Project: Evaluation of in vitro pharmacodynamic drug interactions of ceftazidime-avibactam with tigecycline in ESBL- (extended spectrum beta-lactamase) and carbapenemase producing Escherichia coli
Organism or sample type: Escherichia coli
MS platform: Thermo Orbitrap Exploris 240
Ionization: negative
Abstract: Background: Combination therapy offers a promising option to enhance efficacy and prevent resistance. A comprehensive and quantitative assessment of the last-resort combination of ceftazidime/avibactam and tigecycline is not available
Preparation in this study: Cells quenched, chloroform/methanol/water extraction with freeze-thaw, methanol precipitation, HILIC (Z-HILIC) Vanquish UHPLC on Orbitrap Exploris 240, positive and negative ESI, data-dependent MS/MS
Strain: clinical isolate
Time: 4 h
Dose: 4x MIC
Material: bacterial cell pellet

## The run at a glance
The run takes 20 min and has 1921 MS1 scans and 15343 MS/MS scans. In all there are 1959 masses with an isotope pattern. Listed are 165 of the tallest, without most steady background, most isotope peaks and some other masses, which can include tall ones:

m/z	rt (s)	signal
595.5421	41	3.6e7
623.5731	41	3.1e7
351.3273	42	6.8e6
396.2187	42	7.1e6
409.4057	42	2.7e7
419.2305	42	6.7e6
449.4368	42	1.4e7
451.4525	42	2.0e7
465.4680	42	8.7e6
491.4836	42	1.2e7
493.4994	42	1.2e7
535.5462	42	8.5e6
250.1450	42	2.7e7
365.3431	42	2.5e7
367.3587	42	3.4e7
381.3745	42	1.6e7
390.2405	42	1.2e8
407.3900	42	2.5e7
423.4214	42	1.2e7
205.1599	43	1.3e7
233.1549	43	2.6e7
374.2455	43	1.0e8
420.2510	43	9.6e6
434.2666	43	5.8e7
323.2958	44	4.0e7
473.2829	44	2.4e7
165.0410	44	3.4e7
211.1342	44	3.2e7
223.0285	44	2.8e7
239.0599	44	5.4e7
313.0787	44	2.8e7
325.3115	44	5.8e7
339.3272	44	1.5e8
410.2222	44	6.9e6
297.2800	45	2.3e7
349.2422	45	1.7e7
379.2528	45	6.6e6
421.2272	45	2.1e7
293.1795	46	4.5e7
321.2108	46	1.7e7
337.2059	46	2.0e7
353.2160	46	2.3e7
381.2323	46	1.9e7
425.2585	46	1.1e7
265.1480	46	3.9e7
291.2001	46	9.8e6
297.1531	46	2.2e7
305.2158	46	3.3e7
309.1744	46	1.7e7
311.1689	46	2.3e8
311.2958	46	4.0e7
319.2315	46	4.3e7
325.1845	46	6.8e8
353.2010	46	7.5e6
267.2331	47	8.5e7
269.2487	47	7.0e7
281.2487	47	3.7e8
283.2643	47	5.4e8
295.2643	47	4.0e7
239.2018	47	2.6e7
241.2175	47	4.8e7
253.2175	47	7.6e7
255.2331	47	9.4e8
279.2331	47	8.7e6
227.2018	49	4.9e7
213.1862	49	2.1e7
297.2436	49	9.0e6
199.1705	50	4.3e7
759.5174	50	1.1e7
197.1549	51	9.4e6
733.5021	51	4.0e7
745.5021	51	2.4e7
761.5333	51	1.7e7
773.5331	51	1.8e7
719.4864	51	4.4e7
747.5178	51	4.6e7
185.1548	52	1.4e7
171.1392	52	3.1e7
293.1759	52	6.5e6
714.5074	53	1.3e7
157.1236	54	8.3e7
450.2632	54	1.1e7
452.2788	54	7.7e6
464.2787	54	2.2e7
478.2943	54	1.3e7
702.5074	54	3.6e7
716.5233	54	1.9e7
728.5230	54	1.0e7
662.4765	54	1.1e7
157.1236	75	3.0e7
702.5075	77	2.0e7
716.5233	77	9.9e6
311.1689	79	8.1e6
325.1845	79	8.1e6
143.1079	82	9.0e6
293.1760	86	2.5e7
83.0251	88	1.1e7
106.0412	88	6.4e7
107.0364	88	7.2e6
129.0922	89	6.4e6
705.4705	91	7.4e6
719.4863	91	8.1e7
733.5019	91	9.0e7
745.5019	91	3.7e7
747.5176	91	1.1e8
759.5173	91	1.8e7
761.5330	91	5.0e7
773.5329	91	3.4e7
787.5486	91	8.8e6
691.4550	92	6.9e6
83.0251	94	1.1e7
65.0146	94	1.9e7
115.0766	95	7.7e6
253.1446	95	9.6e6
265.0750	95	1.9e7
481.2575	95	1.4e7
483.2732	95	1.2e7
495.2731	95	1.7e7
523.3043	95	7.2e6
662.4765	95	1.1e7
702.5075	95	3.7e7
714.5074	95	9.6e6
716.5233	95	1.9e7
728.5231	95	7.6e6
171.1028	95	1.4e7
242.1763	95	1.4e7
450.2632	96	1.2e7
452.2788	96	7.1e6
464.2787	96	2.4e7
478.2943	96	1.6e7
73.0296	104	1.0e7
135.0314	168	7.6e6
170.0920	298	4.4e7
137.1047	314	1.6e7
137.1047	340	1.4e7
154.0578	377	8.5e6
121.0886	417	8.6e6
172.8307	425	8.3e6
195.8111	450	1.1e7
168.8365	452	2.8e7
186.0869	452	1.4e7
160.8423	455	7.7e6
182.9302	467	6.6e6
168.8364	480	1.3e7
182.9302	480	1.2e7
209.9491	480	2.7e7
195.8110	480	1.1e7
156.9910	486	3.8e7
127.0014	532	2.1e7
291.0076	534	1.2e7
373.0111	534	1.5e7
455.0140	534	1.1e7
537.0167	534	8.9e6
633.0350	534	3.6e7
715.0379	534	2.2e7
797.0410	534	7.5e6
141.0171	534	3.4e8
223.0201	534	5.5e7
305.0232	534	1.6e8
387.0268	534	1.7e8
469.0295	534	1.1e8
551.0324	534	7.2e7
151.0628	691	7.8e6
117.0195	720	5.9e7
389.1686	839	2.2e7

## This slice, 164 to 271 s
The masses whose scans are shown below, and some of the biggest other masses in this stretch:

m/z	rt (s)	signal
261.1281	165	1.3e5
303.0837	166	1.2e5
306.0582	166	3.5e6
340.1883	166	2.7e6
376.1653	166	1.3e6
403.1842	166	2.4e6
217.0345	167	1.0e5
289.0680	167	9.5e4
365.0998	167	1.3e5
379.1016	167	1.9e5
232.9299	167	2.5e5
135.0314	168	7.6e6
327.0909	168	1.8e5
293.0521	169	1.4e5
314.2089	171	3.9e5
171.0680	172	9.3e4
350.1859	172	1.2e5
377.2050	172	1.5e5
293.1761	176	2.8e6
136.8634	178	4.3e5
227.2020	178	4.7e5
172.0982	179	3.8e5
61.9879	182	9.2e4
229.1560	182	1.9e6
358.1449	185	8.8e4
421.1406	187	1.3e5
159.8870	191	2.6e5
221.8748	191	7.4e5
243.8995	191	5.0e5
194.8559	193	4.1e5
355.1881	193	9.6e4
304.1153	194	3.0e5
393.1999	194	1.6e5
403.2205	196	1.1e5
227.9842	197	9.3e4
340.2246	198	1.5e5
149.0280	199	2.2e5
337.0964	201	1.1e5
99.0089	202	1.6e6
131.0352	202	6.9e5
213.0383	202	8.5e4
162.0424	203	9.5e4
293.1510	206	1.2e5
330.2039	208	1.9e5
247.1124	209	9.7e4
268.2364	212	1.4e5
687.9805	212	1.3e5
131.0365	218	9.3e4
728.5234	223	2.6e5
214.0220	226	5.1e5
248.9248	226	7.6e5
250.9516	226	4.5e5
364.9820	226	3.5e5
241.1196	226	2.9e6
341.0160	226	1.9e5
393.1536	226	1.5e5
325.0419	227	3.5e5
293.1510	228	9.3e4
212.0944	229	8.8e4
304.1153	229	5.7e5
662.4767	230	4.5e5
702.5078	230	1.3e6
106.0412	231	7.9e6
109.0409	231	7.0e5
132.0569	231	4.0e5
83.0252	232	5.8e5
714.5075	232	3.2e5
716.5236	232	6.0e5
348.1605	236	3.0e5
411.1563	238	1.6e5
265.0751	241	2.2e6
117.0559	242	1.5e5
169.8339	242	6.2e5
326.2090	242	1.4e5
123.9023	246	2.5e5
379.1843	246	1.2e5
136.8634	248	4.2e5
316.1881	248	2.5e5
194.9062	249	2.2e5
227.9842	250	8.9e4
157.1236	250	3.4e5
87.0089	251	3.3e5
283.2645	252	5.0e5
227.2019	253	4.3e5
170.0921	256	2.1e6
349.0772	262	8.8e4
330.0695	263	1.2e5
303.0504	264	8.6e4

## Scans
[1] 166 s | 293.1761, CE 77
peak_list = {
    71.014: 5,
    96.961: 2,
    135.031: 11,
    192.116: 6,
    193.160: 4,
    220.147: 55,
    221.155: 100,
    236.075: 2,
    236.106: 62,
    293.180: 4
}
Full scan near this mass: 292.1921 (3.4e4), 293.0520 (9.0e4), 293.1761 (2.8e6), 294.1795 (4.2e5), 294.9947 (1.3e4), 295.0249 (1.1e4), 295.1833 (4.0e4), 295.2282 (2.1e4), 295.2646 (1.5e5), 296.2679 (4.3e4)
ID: Tentatively CC(C)(C)C1=CC(O)(CCC(=O)O)C=C(C(C)(C)C)C1=O (C17H26O4, [M-H]-). Estimated probability 0.53. Class: Prenol lipids.
Ranked candidates for C17H26O4 [M-H]-: CC(C)(C)C1=CC(O)(CCC(=O)O)C=C(C(C)(C)C)C1=O: 53% | 2-(3,5-ditert-butyl-4-hydroxyphenoxy)propanoic acid, CC(Oc1cc(C(C)(C)C)c(O)c(C(C)(C)C)c1)C(=O)O: 14% | none of these: 33%
Peaks: m/z 236.106 C13H16O4-• | m/z 221.155 C14H21O2- (C3H4O2 lost) | m/z 220.147 C14H20O2-• | m/z 193.160 C13H21O- (C4H4O3 lost) | m/z 71.014 C3H3O2-

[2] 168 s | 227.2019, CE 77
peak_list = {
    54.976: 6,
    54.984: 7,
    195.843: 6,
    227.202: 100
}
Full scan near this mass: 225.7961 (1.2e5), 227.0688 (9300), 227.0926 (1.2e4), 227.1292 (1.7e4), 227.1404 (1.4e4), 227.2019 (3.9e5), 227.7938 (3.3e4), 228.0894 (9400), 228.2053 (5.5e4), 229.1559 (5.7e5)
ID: The ion is C14H27O2-. Possibly formed in the source.

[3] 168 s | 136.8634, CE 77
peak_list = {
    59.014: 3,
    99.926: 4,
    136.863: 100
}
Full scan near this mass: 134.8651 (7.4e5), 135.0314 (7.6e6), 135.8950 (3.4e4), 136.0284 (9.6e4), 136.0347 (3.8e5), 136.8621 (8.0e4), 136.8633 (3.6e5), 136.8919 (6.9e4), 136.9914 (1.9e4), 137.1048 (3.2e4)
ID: Reads as inorganic or metal-containing ion. This scan alone may not settle the call. Estimated probability 0.78.

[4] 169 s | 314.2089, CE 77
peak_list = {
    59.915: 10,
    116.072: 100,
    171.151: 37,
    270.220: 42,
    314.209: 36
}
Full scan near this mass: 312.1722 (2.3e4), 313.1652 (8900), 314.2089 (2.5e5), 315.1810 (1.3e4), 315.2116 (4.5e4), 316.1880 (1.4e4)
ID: [M-H]- of C15H29N3O4; probably CC(C)C(N)C(=O)NC(C(=O)NC(C(=O)O)C(C)C)C(C)C or a near isomer. Estimated probability 0.71. Class: Polypeptides.
Peaks: m/z 314.209 C15H28N3O4- precursor | m/z 270.220 C14H28N3O2- (CO2 lost) | m/z 171.151 C9H19N2O- (C6H9NO3 lost) | m/z 116.072 C5H10NO2- (C10H18N2O2 lost)

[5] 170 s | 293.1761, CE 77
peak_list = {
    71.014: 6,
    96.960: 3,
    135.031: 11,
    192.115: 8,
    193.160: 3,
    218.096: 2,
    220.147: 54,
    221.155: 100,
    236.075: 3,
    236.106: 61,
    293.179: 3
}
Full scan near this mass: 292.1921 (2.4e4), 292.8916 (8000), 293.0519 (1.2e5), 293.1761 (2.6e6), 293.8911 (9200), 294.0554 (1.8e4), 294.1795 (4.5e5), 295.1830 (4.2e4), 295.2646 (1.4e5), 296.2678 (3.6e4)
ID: Tentatively CC(C)(C)C1=CC(O)(CCC(=O)O)C=C(C(C)(C)C)C1=O (C17H26O4, [M-H]-). Estimated probability 0.53. Class: Prenol lipids.
Ranked candidates for C17H26O4 [M-H]-: CC(C)(C)C1=CC(O)(CCC(=O)O)C=C(C(C)(C)C)C1=O: 53% | 2-(3,5-ditert-butyl-4-hydroxyphenoxy)propanoic acid, CC(Oc1cc(C(C)(C)C)c(O)c(C(C)(C)C)c1)C(=O)O: 14% | none of these: 33%
Peaks: m/z 293.179 C17H25O4- precursor | m/z 236.106 C13H16O4-• | m/z 221.155 C14H21O2- (C3H4O2 lost) | m/z 220.147 C14H20O2-• | m/z 71.014 C3H3O2-

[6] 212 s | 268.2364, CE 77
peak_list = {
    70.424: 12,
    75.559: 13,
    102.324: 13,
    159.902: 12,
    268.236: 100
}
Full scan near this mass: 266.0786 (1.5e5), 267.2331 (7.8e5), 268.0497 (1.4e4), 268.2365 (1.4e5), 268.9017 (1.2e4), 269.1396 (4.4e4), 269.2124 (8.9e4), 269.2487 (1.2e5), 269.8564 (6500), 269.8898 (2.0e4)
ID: Ion formula probably C17H31O2-. What was isolated is the M+1 isotope of that ion.

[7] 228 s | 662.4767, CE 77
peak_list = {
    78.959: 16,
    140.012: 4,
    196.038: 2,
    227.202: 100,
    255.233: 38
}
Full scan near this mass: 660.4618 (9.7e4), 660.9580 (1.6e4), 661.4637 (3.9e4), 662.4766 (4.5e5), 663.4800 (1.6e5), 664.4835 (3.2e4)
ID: Lipid: PE 14:0_16:0 (C35H70NO8P, [M-H]-).
Peaks: m/z 255.233 C16H31O2- | m/z 227.202 C14H27O2- | m/z 140.012 C2H7NO4P- | m/z 78.959 O3P-

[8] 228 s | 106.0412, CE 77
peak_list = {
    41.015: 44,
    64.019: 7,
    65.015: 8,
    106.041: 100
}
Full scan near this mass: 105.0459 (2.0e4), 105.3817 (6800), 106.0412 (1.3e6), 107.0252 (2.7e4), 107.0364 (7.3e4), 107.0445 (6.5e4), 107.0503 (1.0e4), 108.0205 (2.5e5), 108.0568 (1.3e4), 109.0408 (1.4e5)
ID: Ion C5H4N3-, likely [M-H]- of C5H5N3; structure open. Estimated probability 0.90.
Ranked candidates for C5H5N3 [M-H]-: 5-ethynyl-1H-imidazol-2-amine, C#Cc1cnc(N)[nH]1: 11% | CC(CC#N)=NC#N (in silico): 4% | none of these: 85%
Peaks: m/z 106.041 C5H4N3- precursor | m/z 65.015 C3HN2- (C2H3N lost) | m/z 64.019 C4H2N- (CH2N2 lost)

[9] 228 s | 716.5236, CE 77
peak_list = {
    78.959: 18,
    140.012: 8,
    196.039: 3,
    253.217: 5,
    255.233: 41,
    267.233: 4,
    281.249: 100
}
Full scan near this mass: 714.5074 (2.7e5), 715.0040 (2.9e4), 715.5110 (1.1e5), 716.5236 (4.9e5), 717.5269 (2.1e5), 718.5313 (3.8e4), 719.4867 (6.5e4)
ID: phosphatidylethanolamine; PE 16:0_18:1; C39H76NO8P; [M-H]-.
Peaks: m/z 281.249 C18H33O2- | m/z 267.233 C17H31O2- | m/z 255.233 C16H31O2- | m/z 253.217 C16H29O2- | m/z 140.012 C2H7NO4P- | m/z 78.959 O3P-

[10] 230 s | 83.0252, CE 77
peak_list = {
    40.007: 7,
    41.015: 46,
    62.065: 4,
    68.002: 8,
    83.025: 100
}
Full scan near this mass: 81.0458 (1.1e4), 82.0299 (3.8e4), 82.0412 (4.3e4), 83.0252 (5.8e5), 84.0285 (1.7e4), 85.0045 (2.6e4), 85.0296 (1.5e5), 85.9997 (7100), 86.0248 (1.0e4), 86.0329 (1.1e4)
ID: Ion C3H3N2O-, likely [M-H]- of C3H4N2O; structure open. Estimated probability 0.99.
Ranked candidates for C3H4N2O [M-H]-: N-cyanoacetamide, CC(=O)NC#N: 43% | none of these: 57%
Peaks: m/z 83.025 C3H3N2O- precursor | m/z 68.002 C2N2O-•

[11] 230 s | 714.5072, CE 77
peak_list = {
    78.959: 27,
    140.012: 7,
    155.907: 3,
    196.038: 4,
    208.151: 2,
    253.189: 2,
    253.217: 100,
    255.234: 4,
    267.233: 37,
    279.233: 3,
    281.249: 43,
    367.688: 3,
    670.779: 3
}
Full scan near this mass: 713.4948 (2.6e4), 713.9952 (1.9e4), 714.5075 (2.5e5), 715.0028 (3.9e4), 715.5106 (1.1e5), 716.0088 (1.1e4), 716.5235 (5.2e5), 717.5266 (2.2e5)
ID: PE 34:2, C39H74NO8P, [M-H]-; phosphatidylethanolamine by its class-specific fragments. Only the total of carbons and double bonds is known.
Peaks: m/z 281.249 C18H33O2- | m/z 267.233 C17H31O2- | m/z 253.217 C16H29O2- | m/z 196.038 C5H11NO5P- | m/z 140.012 C2H7NO4P- | m/z 78.959 O3P-

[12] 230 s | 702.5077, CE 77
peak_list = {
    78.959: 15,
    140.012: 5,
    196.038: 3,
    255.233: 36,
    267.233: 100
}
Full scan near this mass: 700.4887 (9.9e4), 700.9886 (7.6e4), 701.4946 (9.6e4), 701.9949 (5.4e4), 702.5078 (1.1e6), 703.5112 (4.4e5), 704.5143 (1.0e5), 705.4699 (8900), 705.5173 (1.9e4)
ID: [M-H]- of PE 16:0_17:1, C38H74NO8P (rule-based lipid annotation).
Peaks: m/z 267.233 C17H31O2- | m/z 255.233 C16H31O2- | m/z 140.012 C2H7NO4P- | m/z 78.959 O3P-

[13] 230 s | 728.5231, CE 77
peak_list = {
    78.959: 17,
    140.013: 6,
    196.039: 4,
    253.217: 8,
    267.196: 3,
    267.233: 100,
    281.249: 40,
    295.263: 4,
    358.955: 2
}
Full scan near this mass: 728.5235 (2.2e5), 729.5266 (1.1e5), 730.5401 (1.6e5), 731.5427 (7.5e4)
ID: Level 3: PE 17:1_18:1 | C40H76NO8P | [M-H]-. Double-bond positions are not determined.
Peaks: m/z 281.249 C18H33O2- | m/z 267.233 C17H31O2- | m/z 253.217 C16H29O2- | m/z 140.013 C2H7NO4P- | m/z 78.959 O3P-

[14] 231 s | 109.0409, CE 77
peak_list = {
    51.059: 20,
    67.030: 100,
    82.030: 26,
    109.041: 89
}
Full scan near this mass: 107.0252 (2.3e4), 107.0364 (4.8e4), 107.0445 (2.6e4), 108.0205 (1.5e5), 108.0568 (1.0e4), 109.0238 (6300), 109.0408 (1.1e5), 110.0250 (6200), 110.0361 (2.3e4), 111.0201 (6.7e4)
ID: Ion C5H5N2O-, likely [M-H]- of C5H6N2O; structure open. Estimated probability 0.99.
Ranked candidates for C5H6N2O [M-H]-: 1-Acetylimidazole, CC(=O)n1ccnc1: 34% | N-(1-cyanoethenyl)acetamide, C=C(C#N)NC(C)=O: 6% | N-[(Z)-2-cyanoethenyl]acetamide, CC(=O)NC=CC#N: 5% | none of these: 55%
Peaks: m/z 109.041 C5H5N2O- precursor | m/z 82.030 C4H4NO- (HCN lost) | m/z 67.030 C3H3N2- (C2H2O lost)

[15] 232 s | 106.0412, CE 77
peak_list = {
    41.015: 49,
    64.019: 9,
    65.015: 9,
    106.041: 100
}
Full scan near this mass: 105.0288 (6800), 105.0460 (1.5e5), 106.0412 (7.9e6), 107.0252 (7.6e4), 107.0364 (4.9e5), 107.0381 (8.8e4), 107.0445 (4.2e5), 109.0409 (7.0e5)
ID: Ion C5H4N3-, likely [M-H]- of C5H5N3; structure open. Estimated probability 0.90.
Ranked candidates for C5H5N3 [M-H]-: 5-ethynyl-1H-imidazol-2-amine, C#Cc1cnc(N)[nH]1: 11% | CC(CC#N)=NC#N (in silico): 4% | none of these: 85%
Peaks: m/z 106.041 C5H4N3- precursor | m/z 65.015 C3HN2- (C2H3N lost) | m/z 64.019 C4H2N- (CH2N2 lost)

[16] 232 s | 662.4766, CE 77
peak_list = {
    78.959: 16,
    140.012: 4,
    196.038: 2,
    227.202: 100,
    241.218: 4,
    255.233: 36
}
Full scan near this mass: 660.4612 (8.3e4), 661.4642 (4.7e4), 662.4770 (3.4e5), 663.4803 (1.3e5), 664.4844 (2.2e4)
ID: Level 3: PE 14:0_16:0 | C35H70NO8P | [M-H]-.
Peaks: m/z 255.233 C16H31O2- | m/z 227.202 C14H27O2- | m/z 140.012 C2H7NO4P- | m/z 78.959 O3P-

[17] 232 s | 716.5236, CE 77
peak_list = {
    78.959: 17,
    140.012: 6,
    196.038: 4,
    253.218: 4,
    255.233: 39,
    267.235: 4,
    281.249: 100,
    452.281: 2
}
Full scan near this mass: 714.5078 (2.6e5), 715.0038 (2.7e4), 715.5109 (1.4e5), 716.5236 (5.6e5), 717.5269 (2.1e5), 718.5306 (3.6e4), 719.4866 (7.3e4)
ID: [M-H]- of PE 16:0_18:1, C39H76NO8P (rule-based lipid annotation).
Peaks: m/z 281.249 C18H33O2- | m/z 255.233 C16H31O2- | m/z 140.012 C2H7NO4P- | m/z 78.959 O3P-

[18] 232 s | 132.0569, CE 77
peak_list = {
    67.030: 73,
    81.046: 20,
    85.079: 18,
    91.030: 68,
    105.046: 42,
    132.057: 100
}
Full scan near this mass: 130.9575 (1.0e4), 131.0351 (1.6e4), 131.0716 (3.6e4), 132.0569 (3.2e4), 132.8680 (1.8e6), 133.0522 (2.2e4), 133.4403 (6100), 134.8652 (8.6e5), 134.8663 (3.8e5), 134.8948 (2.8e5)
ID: Ion C7H6N3-, likely [M-H]- of C7H7N3; structure open. Estimated probability 0.97.
Ranked candidates for C7H7N3 [M-H]-: imidazo[1,2-a]pyridin-5-amine, Nc1cccc2nccn12: 9% | 1-(1H-pyrrol-2-yl)imidazole, c1c[nH]c(-n2ccnc2)c1: 8% | 1-(1H-pyrrol-3-yl)imidazole, c1cn(-c2cc[nH]c2)cn1: 3% | none of these: 80%
Peaks: m/z 132.057 C7H6N3- precursor | m/z 105.046 C6H5N2- (HCN lost) | m/z 91.030 C5H3N2- (C2H3N lost) | m/z 67.030 C3H3N2- (C4H3N lost)

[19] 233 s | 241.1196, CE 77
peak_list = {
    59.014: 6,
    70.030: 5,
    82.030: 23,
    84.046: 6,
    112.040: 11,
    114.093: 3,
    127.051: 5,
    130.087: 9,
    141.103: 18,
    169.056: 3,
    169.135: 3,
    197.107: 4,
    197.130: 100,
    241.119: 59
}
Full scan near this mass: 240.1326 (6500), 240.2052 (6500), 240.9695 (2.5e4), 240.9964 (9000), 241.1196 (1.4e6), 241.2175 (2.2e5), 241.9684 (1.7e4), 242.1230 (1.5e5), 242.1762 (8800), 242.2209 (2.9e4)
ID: Ion C11H17N2O4-, likely [M-H]- of C11H18N2O4; structure open. Estimated probability 0.99. Class: Carboxylic acids and derivatives.
Ranked candidates for C11H18N2O4 [M-H]-: Pyroglutamylleucine, CC(C)CC(NC(=O)C1CCC(=O)N1)C(=O)O: 41% | PyroglutamylIsoleucine, CCC(C)C(NC(=O)C1CCC(=O)N1)C(=O)O: 28% | 2-[(5-oxopyrrolidine-2-carbonyl)amino]hexanoic acid, CCCCC(NC(=O)C1CCC(=O)N1)C(=O)O: 5% | none of these: 26%
Peaks: m/z 241.119 C11H17N2O4- precursor | m/z 197.130 C10H17N2O2- (CO2 lost) | m/z 141.103 C7H13N2O- (C4H4O3 lost) | m/z 130.087 C6H12NO2- (C5H5NO2 lost) | m/z 127.051 C5H7N2O2- (C6H10O2 lost) | m/z 112.040 C5H6NO2- (C6H11NO2 lost) | m/z 84.046 C4H6NO- (C7H11NO3 lost) | m/z 82.030 C4H4NO- (C7H13NO3 lost) | m/z 70.030 C3H4NO- (C8H13NO3 lost) | m/z 59.014 C2H3O2- (C9H14N2O2 lost)

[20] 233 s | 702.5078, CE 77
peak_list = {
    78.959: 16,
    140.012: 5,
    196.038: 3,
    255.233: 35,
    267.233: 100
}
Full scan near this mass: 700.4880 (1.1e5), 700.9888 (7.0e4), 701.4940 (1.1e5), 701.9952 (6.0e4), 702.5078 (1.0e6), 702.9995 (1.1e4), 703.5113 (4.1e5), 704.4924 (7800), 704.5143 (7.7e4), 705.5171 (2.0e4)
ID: The fragments point to phosphatidylethanolamine: PE 16:0_17:1, C38H74NO8P, [M-H]-.
Peaks: m/z 267.233 C17H31O2- | m/z 255.233 C16H31O2- | m/z 140.012 C2H7NO4P- | m/z 78.959 O3P-

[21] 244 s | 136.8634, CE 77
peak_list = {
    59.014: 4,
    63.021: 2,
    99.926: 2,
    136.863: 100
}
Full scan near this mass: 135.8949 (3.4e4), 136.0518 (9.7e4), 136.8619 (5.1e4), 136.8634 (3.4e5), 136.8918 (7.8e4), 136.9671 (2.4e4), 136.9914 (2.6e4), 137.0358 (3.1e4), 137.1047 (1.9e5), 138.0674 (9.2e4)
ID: Reads as inorganic or metal-containing ion. This scan alone may not settle the call. Estimated probability 0.78. The spectrum may be mixed.

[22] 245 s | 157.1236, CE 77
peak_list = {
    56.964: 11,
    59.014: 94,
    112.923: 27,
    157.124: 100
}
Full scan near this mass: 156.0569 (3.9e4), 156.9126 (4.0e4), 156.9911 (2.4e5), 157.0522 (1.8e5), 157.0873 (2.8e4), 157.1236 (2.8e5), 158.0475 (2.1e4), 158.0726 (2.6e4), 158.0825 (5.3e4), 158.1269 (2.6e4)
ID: Ion C9H17O2-, likely [M-H]- of C9H18O2; structure open. Estimated probability 0.84. The spectrum may be mixed.
Ranked candidates for C9H18O2 [M-H]-: Heptyl acetate, CCCCCCCOC(C)=O: 32% | none of these: 68%
Peaks: m/z 157.124 C9H17O2- precursor | m/z 59.014 C2H3O2- (C7H14 lost)

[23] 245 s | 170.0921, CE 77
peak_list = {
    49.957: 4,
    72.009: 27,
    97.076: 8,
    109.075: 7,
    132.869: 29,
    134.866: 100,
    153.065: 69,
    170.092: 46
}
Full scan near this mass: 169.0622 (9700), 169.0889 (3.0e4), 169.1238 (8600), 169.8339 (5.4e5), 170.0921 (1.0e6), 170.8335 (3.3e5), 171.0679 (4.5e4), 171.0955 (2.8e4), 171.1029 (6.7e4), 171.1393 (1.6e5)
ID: Mass differences fit NH3 to 153.065.

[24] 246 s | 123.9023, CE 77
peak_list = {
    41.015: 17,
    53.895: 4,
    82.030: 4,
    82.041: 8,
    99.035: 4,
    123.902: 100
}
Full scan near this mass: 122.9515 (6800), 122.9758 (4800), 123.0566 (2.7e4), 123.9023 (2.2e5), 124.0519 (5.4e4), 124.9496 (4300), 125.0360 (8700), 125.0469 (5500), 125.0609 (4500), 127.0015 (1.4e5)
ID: Unassigned.

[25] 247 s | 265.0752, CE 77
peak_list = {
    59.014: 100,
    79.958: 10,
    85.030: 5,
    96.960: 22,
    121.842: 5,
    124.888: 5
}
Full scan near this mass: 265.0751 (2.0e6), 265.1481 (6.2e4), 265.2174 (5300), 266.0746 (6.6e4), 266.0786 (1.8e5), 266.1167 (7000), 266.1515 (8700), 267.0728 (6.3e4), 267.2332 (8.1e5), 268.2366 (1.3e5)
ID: The ion is C10H17O6S-. This scan alone may not settle the call. Estimated probability 0.93.
Peaks: m/z 96.960 HO4S- (C10H16O2 lost) | m/z 85.030 C4H5O2- (C6H12O4S lost) | m/z 59.014 C2H3O2-

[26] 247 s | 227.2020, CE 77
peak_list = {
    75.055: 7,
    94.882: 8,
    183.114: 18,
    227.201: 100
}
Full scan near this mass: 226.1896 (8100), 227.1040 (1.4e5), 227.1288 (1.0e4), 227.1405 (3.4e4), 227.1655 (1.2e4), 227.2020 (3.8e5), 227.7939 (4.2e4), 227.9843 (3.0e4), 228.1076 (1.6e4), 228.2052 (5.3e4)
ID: The ion is C14H27O2-. Possibly formed in the source.

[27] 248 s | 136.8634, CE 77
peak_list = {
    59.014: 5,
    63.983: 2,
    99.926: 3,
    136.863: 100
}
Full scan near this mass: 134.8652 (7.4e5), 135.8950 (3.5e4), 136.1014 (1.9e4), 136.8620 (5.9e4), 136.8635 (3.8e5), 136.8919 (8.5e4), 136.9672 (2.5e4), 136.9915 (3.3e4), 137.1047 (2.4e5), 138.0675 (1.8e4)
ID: Reads as inorganic or metal-containing ion. This scan alone may not settle the call. Estimated probability 0.78. The spectrum may be mixed.

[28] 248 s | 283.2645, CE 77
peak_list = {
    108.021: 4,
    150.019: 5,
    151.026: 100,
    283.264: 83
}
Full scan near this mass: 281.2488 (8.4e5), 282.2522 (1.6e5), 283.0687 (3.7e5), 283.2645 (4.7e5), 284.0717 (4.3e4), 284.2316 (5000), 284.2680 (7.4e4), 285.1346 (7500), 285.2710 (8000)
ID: Ion formula probably C18H35O2-.

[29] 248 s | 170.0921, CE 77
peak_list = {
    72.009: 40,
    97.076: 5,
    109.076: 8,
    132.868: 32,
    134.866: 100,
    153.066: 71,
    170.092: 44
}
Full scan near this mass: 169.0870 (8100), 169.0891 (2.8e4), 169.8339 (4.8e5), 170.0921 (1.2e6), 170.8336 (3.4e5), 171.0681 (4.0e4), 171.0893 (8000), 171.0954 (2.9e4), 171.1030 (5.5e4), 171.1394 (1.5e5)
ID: Mass differences fit NH3 to 153.066.

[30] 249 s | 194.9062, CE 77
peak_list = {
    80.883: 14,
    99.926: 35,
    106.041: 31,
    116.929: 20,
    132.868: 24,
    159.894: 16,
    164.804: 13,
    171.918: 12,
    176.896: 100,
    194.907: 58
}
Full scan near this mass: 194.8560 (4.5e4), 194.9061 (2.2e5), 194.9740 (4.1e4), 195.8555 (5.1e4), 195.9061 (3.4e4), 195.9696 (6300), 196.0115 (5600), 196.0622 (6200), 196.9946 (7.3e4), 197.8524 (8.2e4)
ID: Reads as inorganic or metal-containing ion. Estimated probability 0.80.

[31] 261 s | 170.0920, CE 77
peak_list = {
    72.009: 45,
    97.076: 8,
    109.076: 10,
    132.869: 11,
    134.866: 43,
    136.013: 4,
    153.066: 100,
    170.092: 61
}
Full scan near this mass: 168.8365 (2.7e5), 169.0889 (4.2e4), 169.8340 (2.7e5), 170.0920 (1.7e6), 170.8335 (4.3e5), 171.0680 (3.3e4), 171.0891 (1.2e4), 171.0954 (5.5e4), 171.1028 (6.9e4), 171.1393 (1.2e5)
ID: Mass differences fit NH3 to 153.066.

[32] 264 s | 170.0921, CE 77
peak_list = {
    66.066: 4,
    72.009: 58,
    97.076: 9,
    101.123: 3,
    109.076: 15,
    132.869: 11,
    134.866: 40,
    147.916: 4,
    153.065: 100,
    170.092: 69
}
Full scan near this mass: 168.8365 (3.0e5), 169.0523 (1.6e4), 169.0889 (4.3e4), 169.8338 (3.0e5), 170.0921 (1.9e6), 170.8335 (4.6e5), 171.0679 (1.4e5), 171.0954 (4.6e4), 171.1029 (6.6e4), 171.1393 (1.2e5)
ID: Mass differences fit NH3 to 153.065.

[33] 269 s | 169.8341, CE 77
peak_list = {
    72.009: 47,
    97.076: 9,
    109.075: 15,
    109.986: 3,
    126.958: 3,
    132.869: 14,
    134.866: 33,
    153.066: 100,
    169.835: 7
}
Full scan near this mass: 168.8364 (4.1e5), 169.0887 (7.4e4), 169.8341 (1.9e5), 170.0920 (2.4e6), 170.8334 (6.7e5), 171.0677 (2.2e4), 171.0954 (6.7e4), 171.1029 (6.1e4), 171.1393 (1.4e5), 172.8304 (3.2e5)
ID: Reads as inorganic or metal-containing ion. This scan alone may not settle the call. Estimated probability 0.78. The spectrum may be mixed.

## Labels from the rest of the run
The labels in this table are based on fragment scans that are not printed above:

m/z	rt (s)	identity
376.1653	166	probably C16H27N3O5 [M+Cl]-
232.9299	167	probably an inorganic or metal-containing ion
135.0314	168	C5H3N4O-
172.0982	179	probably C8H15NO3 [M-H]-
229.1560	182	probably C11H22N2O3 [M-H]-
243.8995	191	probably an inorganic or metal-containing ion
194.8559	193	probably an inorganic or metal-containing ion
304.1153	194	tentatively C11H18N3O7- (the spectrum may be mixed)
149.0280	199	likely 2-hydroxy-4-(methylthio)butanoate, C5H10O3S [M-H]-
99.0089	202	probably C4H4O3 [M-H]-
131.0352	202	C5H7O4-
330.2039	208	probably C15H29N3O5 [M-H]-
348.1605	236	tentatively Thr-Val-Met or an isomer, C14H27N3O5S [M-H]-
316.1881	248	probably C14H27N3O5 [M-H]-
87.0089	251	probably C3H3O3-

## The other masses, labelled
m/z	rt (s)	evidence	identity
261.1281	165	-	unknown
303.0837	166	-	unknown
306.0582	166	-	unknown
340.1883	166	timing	probably [M-H]- of the molecule that gives 376.1653 (C16H27N3O5)
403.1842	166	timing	probably [M+NO3]- of the molecule that gives 376.1653 (C16H27N3O5)
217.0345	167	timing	probably [M-H+CH3COONa]- of the molecule that gives 135.0314 (C5H4N4O)
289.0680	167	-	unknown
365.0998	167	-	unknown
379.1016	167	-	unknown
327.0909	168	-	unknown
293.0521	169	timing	probably [2M+Na-2H]- of the molecule that gives 135.0314 (C5H4N4O)
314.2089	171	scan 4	likely CC(C)C(N)C(=O)NC(C(=O)NC(C(=O)O)C(C)C)C(C)C or an isomer, C15H29N3O4 [M-H]-
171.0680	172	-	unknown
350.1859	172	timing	probably [M+Cl]- of the molecule that gives 314.2089 (likely CC(C)C(N)C(=O)NC(C(=O)NC(C(=O)O)C(C)C)C(C)C or an isomer)
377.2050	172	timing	probably [M+NO3]- of the molecule that gives 314.2089 (likely CC(C)C(N)C(=O)NC(C(=O)NC(C(=O)O)C(C)C)C(C)C or an isomer)
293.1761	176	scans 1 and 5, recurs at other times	tentatively CC(C)(C)C1=CC(O)(CCC(=O)O)C=C(C(C)(C)C)C1=O, C17H26O4 [M-H]-, usually a lab contaminant (perhaps background, or a peak's tail)
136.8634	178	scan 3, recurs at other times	probably an inorganic or metal-containing ion (perhaps background, or a peak's tail)
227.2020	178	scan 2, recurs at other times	probably C14H27O2- (perhaps background, or a peak's tail)
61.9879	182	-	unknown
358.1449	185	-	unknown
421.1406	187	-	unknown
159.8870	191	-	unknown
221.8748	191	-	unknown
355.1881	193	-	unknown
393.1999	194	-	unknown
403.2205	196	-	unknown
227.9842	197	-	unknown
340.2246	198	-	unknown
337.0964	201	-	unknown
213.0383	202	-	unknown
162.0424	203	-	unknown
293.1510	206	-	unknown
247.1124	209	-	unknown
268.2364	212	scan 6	perhaps an isotope peak of C17H31O2-
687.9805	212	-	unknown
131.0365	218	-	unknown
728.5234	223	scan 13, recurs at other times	PE 17:1_18:1, C40H76NO8P [M-H]- (perhaps background, or a peak's tail)
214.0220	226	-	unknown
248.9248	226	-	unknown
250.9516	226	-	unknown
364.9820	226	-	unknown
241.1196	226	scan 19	probably C11H18N2O4 [M-H]-
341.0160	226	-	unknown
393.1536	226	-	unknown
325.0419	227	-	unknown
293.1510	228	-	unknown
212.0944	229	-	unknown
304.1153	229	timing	probably [M+NO3]- of the molecule that gives 241.1196 (C11H18N2O4)
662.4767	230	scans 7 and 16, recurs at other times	PE 14:0_16:0, C35H70NO8P [M-H]- (perhaps background, or a peak's tail)
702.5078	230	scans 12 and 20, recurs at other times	PE 16:0_17:1, C38H74NO8P [M-H]- (perhaps background, or a peak's tail)
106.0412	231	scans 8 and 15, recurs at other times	probably C5H5N3 [M-H]- (perhaps background, or a peak's tail)
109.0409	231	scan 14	probably C5H6N2O [M-H]-
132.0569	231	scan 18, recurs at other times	probably C7H7N3 [M-H]- (perhaps background, or a peak's tail)
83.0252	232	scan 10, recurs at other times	probably C3H4N2O [M-H]- (perhaps background, or a peak's tail)
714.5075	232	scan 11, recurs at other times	PE 34:2, C39H74NO8P [M-H]- (perhaps background, or a peak's tail)
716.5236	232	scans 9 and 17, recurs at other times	PE 16:0_18:1, C39H76NO8P [M-H]- (perhaps background, or a peak's tail)
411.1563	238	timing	probably [M+NO3]- of the molecule that gives 348.1605 (tentatively Thr-Val-Met or an isomer)
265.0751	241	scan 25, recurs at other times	probably C10H17O6S- (perhaps background, or a peak's tail)
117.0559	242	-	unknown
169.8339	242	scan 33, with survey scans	probably an isotope peak of 167.8370
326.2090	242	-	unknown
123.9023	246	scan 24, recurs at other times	unknown (perhaps background, or a peak's tail)
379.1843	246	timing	probably [M+NO3]- of the molecule that gives 316.1881 (C14H27N3O5)
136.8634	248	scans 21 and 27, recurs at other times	probably an inorganic or metal-containing ion (perhaps background, or a peak's tail)
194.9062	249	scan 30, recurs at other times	probably an inorganic or metal-containing ion (perhaps background, or a peak's tail)
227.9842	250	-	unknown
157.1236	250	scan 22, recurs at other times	probably C9H18O2 [M-H]- (the spectrum may be mixed) (perhaps background, or a peak's tail)
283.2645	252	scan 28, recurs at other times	tentatively C18H35O2- (perhaps background, or a peak's tail)
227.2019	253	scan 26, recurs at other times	probably C14H27O2- (perhaps background, or a peak's tail)
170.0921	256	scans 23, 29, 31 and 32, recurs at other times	unknown (perhaps background, or a peak's tail)
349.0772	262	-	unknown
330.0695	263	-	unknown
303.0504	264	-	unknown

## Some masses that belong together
- At 166 s, 3 masses probably come from one molecule, C16H27N3O5: 376.1653 [M+Cl]-, 340.1883 [M-H]- and 403.1842 [M+NO3]-.
- At 168 s, 3 masses probably come from one molecule, C5H4N4O: 135.0314 [M-H]-, 217.0345 [M-H+CH3COONa]- and 293.0521 [2M+Na-2H]-.
- At 171 s, 3 masses probably come from one molecule, likely CC(C)C(N)C(=O)NC(C(=O)NC(C(=O)O)C(C)C)C(C)C or an isomer (C15H29N3O4): 314.2089 [M-H]-, 350.1859 [M+Cl]- and 377.2050 [M+NO3]-.
- At 226 s, 2 masses probably come from one molecule, C11H18N2O4: 241.1196 [M-H]- and 304.1153 [M+NO3]-.
- At 236 s, 2 masses probably come from one molecule, tentatively Thr-Val-Met or an isomer (C14H27N3O5S): 348.1605 [M-H]- and 411.1563 [M+NO3]-.
- At 248 s, 2 masses probably come from one molecule, C14H27N3O5: 316.1881 [M-H]- and 379.1843 [M+NO3]-.